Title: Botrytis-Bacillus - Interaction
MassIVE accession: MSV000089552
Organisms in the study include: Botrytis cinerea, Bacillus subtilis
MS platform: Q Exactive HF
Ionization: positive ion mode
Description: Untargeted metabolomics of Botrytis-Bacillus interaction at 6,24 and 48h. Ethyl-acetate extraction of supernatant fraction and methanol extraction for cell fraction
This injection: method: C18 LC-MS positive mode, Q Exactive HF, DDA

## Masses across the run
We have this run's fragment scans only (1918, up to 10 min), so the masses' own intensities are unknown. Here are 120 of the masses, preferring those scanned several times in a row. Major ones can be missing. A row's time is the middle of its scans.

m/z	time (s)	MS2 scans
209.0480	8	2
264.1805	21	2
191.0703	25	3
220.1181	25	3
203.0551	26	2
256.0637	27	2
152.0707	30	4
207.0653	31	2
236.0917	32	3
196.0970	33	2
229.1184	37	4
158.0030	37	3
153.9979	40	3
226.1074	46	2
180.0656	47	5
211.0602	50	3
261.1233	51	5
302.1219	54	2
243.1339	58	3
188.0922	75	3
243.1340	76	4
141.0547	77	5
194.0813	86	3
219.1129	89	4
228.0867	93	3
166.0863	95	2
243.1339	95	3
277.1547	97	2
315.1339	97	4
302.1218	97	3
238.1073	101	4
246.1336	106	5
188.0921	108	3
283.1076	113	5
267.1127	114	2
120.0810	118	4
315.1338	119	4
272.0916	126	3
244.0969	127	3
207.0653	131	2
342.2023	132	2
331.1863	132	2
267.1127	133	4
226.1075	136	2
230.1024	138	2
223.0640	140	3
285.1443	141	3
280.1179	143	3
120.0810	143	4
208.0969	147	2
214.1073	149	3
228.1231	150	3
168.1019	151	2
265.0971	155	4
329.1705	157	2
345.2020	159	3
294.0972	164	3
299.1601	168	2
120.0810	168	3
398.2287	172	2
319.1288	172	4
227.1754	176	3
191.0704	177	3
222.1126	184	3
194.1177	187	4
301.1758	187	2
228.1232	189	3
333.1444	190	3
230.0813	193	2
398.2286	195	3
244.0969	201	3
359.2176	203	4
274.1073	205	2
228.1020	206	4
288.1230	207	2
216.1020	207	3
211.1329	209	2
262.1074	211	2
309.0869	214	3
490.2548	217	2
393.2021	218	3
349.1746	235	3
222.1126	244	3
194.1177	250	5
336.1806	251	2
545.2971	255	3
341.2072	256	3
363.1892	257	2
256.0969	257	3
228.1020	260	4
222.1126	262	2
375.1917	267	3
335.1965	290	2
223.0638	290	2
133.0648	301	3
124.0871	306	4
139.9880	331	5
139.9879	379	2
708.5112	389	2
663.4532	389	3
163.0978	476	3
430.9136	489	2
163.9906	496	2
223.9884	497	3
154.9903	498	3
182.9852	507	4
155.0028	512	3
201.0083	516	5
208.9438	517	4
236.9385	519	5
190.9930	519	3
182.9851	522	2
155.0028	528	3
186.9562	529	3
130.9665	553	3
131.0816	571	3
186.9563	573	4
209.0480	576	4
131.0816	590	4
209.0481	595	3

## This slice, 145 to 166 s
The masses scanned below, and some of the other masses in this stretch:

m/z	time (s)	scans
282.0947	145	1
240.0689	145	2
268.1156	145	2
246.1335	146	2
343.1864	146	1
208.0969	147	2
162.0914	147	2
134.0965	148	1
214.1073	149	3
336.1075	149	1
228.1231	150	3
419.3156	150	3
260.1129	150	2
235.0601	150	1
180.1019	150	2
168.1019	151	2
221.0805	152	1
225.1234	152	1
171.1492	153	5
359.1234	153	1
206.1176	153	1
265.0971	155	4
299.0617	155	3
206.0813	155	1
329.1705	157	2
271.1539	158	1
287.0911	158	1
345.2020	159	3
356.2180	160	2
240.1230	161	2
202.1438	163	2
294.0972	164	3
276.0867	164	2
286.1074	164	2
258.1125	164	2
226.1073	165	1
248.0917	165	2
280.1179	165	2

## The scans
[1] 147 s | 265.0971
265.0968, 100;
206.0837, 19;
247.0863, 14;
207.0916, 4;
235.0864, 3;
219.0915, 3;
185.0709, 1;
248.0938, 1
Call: Likely Perlolyrine, OCc1ccc(-c2nccc3c2[nH]c2ccccc23)o1 (C16H12N2O2, [M+H]+).
Peak assignments:
185.0709 C11H9N2O+ (loss of C5H4O)
206.0837 C14H10N2+•
207.0916 C14H11N2+ (loss of C2H2O2)
219.0915 C15H11N2+ (loss of CH2O2)
235.0864 C15H11N2O+ (loss of CH2O)
247.0863 C16H11N2O+ (loss of H2O)
265.0968 C16H13N2O2+ precursor
Possible structures for C16H12N2O2 [M+H]+ (probability):
73% Perlolyrine, OCc1ccc(-c2nccc3c2[nH]c2ccccc23)o1
27% other

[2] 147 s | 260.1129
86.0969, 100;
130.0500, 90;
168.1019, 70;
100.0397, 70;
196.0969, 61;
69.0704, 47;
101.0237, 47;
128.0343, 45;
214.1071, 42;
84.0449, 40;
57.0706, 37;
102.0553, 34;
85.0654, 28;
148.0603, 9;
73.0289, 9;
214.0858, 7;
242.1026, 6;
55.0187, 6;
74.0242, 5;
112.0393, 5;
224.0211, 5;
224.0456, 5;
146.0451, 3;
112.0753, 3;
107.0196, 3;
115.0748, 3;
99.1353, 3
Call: C11H18NO6+; most likely C11H17NO6 as [M+H]+. No structure assigned.
Peak assignments:
55.0187 C3H3O+
57.0706 C4H9+
69.0704 C5H9+
73.0289 C3H5O2+
74.0242 C2H4NO2+
84.0449 C4H6NO+
85.0654 C5H9O+
86.0969 C5H12N+
100.0397 C4H6NO2+
101.0237 C4H5O3+
102.0553 C4H8NO2+
112.0393 C5H6NO2+
128.0343 C5H6NO3+
130.0500 C5H8NO3+
148.0603 C5H10NO4+
168.1019 C9H14NO2+ (loss of C2H4O4)
196.0969 C10H14NO3+ (loss of CH2O2 + H2O)
214.1071 C10H16NO4+ (loss of CH2O2)
242.1026 C11H16NO5+ (loss of H2O)
Possible structures for C11H17NO6 [M+H]+ (probability):
7% CC(C)CC(NC(=O)C(=O)CCC(=O)O)C(=O)O (in silico)
4% CCC(C)C(NC(=O)C(=O)CCC(=O)O)C(=O)O (in silico)
89% other

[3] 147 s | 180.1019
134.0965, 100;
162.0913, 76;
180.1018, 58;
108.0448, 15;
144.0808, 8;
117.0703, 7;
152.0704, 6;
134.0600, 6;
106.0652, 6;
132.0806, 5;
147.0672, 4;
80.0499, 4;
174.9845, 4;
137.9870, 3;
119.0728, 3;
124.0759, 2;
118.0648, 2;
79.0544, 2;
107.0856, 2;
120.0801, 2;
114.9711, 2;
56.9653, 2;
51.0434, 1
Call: C10H14NO2+; most likely C10H13NO2 as [M+H]+. No structure assigned.
Peak assignments:
106.0652 C7H8N+ (loss of C3H6O2)
108.0448 C6H6NO+ (loss of C4H8O)
117.0703 C9H9+ (loss of CH5NO2)
132.0806 C9H10N+ (loss of CH4O2)
134.0600 C8H8NO+ (loss of C2H6O)
134.0965 C9H12N+ (loss of CH2O2)
144.0808 C10H10N+ (loss of 2 H2O)
152.0704 C8H10NO2+ (loss of C2H4)
162.0913 C10H12NO+ (loss of H2O)
180.1018 C10H14NO2+ precursor

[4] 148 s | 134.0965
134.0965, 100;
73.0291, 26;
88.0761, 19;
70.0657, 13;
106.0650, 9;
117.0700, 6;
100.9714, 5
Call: Ion formula C9H12N+; adduct and structure open.

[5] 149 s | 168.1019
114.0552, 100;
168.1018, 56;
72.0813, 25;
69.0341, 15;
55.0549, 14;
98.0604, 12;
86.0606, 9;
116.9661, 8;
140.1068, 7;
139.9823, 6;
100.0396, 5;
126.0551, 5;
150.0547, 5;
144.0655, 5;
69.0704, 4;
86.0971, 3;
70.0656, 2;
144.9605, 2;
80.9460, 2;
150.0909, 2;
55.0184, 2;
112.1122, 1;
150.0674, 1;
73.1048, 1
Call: Ion formula C9H14NO2+; adduct and structure open.
Peak assignments:
55.0549 C4H7+
69.0341 C4H5O+ (loss of C5H9NO)
69.0704 C5H9+ (loss of C4H5NO2)
72.0813 C4H10N+ (loss of C5H4O2)
86.0606 C4H8NO+ (loss of C5H6O)
98.0604 C5H8NO+ (loss of C4H6O)
100.0396 C4H6NO2+ (loss of C5H8)
114.0552 C5H8NO2+ (loss of C4H6)
126.0551 C6H8NO2+ (loss of C3H6)
140.1068 C8H14NO+ (loss of CO)
168.1018 C9H14NO2+ precursor

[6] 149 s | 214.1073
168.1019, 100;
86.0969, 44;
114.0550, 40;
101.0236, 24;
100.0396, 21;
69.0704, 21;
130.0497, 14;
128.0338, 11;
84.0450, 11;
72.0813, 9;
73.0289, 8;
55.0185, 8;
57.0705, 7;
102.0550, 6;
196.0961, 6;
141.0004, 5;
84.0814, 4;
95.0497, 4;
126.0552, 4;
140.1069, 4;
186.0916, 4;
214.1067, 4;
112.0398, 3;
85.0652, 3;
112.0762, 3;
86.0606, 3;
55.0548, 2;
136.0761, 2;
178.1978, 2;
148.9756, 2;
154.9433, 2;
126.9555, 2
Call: Ion formula C10H16NO4+; adduct and structure open.
Peak assignments:
55.0185 C3H3O+
57.0705 C4H9+
69.0704 C5H9+
72.0813 C4H10N+
73.0289 C3H5O2+
84.0450 C4H6NO+
84.0814 C5H10N+
86.0969 C5H12N+
95.0497 C6H7O+
100.0396 C4H6NO2+
101.0236 C4H5O3+
102.0550 C4H8NO2+
114.0550 C5H8NO2+
128.0338 C5H6NO3+ (loss of C5H10O)
130.0497 C5H8NO3+ (loss of C5H8O)
168.1019 C9H14NO2+ (loss of CH2O2)
214.1067 C10H16NO4+ precursor

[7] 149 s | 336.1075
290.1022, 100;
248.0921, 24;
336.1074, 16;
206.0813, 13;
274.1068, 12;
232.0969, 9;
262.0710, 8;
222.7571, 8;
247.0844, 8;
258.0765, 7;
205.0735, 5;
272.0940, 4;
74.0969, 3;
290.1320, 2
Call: C16H18NO7+; most likely C16H17NO7 as [M+H]+. No structure assigned.
Peak assignments:
206.0813 C11H12NO3+
232.0969 C13H14NO3+
248.0921 C13H14NO4+ (loss of C3H4O3)
258.0765 C14H12NO4+ (loss of C2H6O3)
262.0710 C13H12NO5+ (loss of C3H6O2)
290.1022 C15H16NO5+ (loss of CH2O2)
336.1074 C16H18NO7+ precursor
Possible structures for C16H17NO7 [M+H]+ (probability):
19% Salfredin A7, CC(C(=O)O)C1Cc2c(cc3c(c2O)CN(C(C)C(=O)O)C3=O)O1
81% other

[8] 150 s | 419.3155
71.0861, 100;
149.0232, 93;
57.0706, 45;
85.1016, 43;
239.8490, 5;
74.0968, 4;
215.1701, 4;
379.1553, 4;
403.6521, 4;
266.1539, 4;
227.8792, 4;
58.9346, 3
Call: C26H43O4+; most likely C26H42O4 as [M+H]+. No structure assigned. Likely class: Benzene and substituted derivatives.
Peak assignments:
57.0706 C4H9+
71.0861 C5H11+
85.1016 C6H13+
149.0232 C8H5O3+

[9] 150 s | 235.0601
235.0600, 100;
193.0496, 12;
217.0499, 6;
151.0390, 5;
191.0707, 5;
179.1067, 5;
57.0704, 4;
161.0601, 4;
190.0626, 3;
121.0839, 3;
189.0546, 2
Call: C12H11O5+; most likely C12H10O5 as [M+H]+. No structure assigned.
Peak assignments:
151.0390 C8H7O3+ (loss of C4H4O2)
161.0601 C10H9O2+ (loss of C2H2O3)
189.0546 C11H9O3+ (loss of CH2O2)
190.0626 C11H10O3+•
191.0707 C11H11O3+ (loss of CO2)
193.0496 C10H9O4+ (loss of C2H2O)
217.0499 C12H9O4+ (loss of H2O)
235.0600 C12H11O5+ precursor

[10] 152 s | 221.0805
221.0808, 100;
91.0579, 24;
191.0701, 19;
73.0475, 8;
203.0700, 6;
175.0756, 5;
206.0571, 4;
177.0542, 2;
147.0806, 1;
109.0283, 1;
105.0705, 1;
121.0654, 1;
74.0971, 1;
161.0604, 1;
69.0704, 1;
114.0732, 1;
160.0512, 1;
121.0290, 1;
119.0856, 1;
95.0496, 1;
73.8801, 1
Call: C12H13O4+; most likely C12H12O4 as [M+H]+. No structure assigned.
Peak assignments:
105.0705 C8H9+
109.0283 C6H5O2+
121.0654 C8H9O+
147.0806 C10H11O+ (loss of C2H2O3)
161.0604 C10H9O2+ (loss of C2H4O2)
175.0756 C11H11O2+ (loss of CH2O2)
177.0542 C10H9O3+ (loss of C2H4O)
191.0701 C11H11O3+ (loss of CH2O)
203.0700 C12H11O3+ (loss of H2O)
206.0571 C11H10O4+•
221.0808 C12H13O4+ precursor

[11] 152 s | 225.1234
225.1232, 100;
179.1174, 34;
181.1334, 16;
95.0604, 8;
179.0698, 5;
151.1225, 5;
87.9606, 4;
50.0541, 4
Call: C11H17N2O3+; most likely C11H16N2O3 as [M+H]+. No structure assigned.
Peak assignments:
95.0604 C5H7N2+
151.1225 C9H15N2+ (loss of C2H2O3)
179.0698 C10H11O3+ (loss of CH6N2)
179.1174 C10H15N2O+ (loss of CH2O2)
181.1334 C10H17N2O+ (loss of CO2)
225.1232 C11H17N2O3+ precursor

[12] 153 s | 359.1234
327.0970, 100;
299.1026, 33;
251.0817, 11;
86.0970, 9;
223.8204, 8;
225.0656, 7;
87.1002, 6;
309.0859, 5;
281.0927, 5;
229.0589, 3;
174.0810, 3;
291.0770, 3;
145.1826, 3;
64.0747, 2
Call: Ranked ion formulas (unconfirmed): C14H25NaO7P+ 0.20. Precursor loses CH4O to 327.0970, C2H4O2 to 299.1026. Low-mass fragments fit 86.0970 C5H12N+.

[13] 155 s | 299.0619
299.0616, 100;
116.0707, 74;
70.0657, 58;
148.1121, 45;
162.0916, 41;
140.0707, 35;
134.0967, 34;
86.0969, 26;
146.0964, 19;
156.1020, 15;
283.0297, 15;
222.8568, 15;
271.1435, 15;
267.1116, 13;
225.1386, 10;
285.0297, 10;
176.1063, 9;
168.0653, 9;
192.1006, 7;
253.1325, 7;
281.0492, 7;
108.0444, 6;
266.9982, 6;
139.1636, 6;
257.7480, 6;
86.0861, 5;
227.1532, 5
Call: Low-mass fragments fit 108.0444 C6H6NO+, 86.0969 C5H12N+, 70.0657 C4H8N+. Commonly read as 86.0969 (leucine or isoleucine immonium), 70.0657 (proline immonium), though other structures fit.

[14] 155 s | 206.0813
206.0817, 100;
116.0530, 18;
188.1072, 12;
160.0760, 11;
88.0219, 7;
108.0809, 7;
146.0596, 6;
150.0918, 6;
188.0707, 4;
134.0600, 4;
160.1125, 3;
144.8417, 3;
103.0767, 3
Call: Tentative composition C11H12NO3+.

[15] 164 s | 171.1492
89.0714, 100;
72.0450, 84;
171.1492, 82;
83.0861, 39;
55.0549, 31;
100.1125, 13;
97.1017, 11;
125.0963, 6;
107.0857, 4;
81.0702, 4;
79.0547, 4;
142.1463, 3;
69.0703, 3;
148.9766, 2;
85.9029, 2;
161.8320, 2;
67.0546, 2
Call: C9H19N2O+; most likely C9H18N2O as [M+H]+. No structure assigned.
Peak assignments:
55.0549 C4H7+
72.0450 C3H6NO+ (loss of C6H13N)
79.0547 C6H7+
81.0702 C6H9+ (loss of C3H10N2O)
83.0861 C6H11+ (loss of C3H8N2O)
89.0714 C3H9N2O+ (loss of C6H10)
97.1017 C7H13+ (loss of C2H6N2O)
100.1125 C6H14N+ (loss of C3H5NO)
107.0857 C8H11+
125.0963 C8H13O+ (loss of CH6N2)
171.1492 C9H19N2O+ precursor
Possible structures for C9H18N2O [M+H]+ (probability):
27% 3-Cyclohexyl-1,1-dimethylurea, CN(C)C(=O)NC1CCCCC1
73% other

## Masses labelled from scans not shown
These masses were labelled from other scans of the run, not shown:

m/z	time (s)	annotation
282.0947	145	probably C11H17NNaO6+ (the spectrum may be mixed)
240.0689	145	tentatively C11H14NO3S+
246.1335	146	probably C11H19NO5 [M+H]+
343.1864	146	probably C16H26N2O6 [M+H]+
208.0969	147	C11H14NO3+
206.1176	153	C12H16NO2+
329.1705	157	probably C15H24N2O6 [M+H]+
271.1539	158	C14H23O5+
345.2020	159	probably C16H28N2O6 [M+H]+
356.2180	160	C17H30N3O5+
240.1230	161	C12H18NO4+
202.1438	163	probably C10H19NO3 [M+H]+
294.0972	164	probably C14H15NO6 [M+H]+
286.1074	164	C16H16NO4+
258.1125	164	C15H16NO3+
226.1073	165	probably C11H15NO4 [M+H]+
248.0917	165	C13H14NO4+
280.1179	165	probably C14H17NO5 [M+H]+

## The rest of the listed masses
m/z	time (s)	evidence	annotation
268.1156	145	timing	probably [M+Na]+ of the molecule that gives 246.1335 (C11H19NO5)
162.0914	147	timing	probably [M+H-H2O]+ of the molecule that gives 180.1019 (C10H13NO2)
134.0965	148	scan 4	probably C9H12N+
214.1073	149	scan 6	C10H16NO4+
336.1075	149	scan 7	probably C16H17NO7 [M+H]+
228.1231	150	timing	probably [M+H-H2O]+ of the molecule that gives 246.1335 (C11H19NO5)
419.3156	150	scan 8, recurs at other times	probably C26H42O4 [M+H]+ (perhaps background, or a peak's tail)
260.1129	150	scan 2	probably C11H17NO6 [M+H]+
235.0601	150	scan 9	probably C12H10O5 [M+H]+
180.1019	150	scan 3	probably C10H13NO2 [M+H]+
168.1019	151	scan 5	C9H14NO2+
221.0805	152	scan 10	probably C12H12O4 [M+H]+
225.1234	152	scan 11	probably C11H16N2O3 [M+H]+
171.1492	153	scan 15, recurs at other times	probably C9H18N2O [M+H]+ (perhaps background, or a peak's tail)
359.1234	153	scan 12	unknown
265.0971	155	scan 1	likely Perlolyrine, C16H12N2O2 [M+H]+
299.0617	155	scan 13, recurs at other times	unknown (perhaps background, or a peak's tail)
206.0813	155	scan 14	tentatively C11H12NO3+
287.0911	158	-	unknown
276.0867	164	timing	probably [M+H-H2O]+ of the molecule that gives 294.0972 (C14H15NO6)

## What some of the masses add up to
- At 146 s, 3 masses probably come from one molecule, C11H19NO5: 246.1335 [M+H]+, 268.1156 [M+Na]+ and 228.1231 [M+H-H2O]+.
- At 150 s, 2 masses probably come from one molecule, C10H13NO2: 180.1019 [M+H]+ and 162.0914 [M+H-H2O]+.
- At 164 s, 2 masses probably come from one molecule, C14H15NO6: 294.0972 [M+H]+ and 276.0867 [M+H-H2O]+.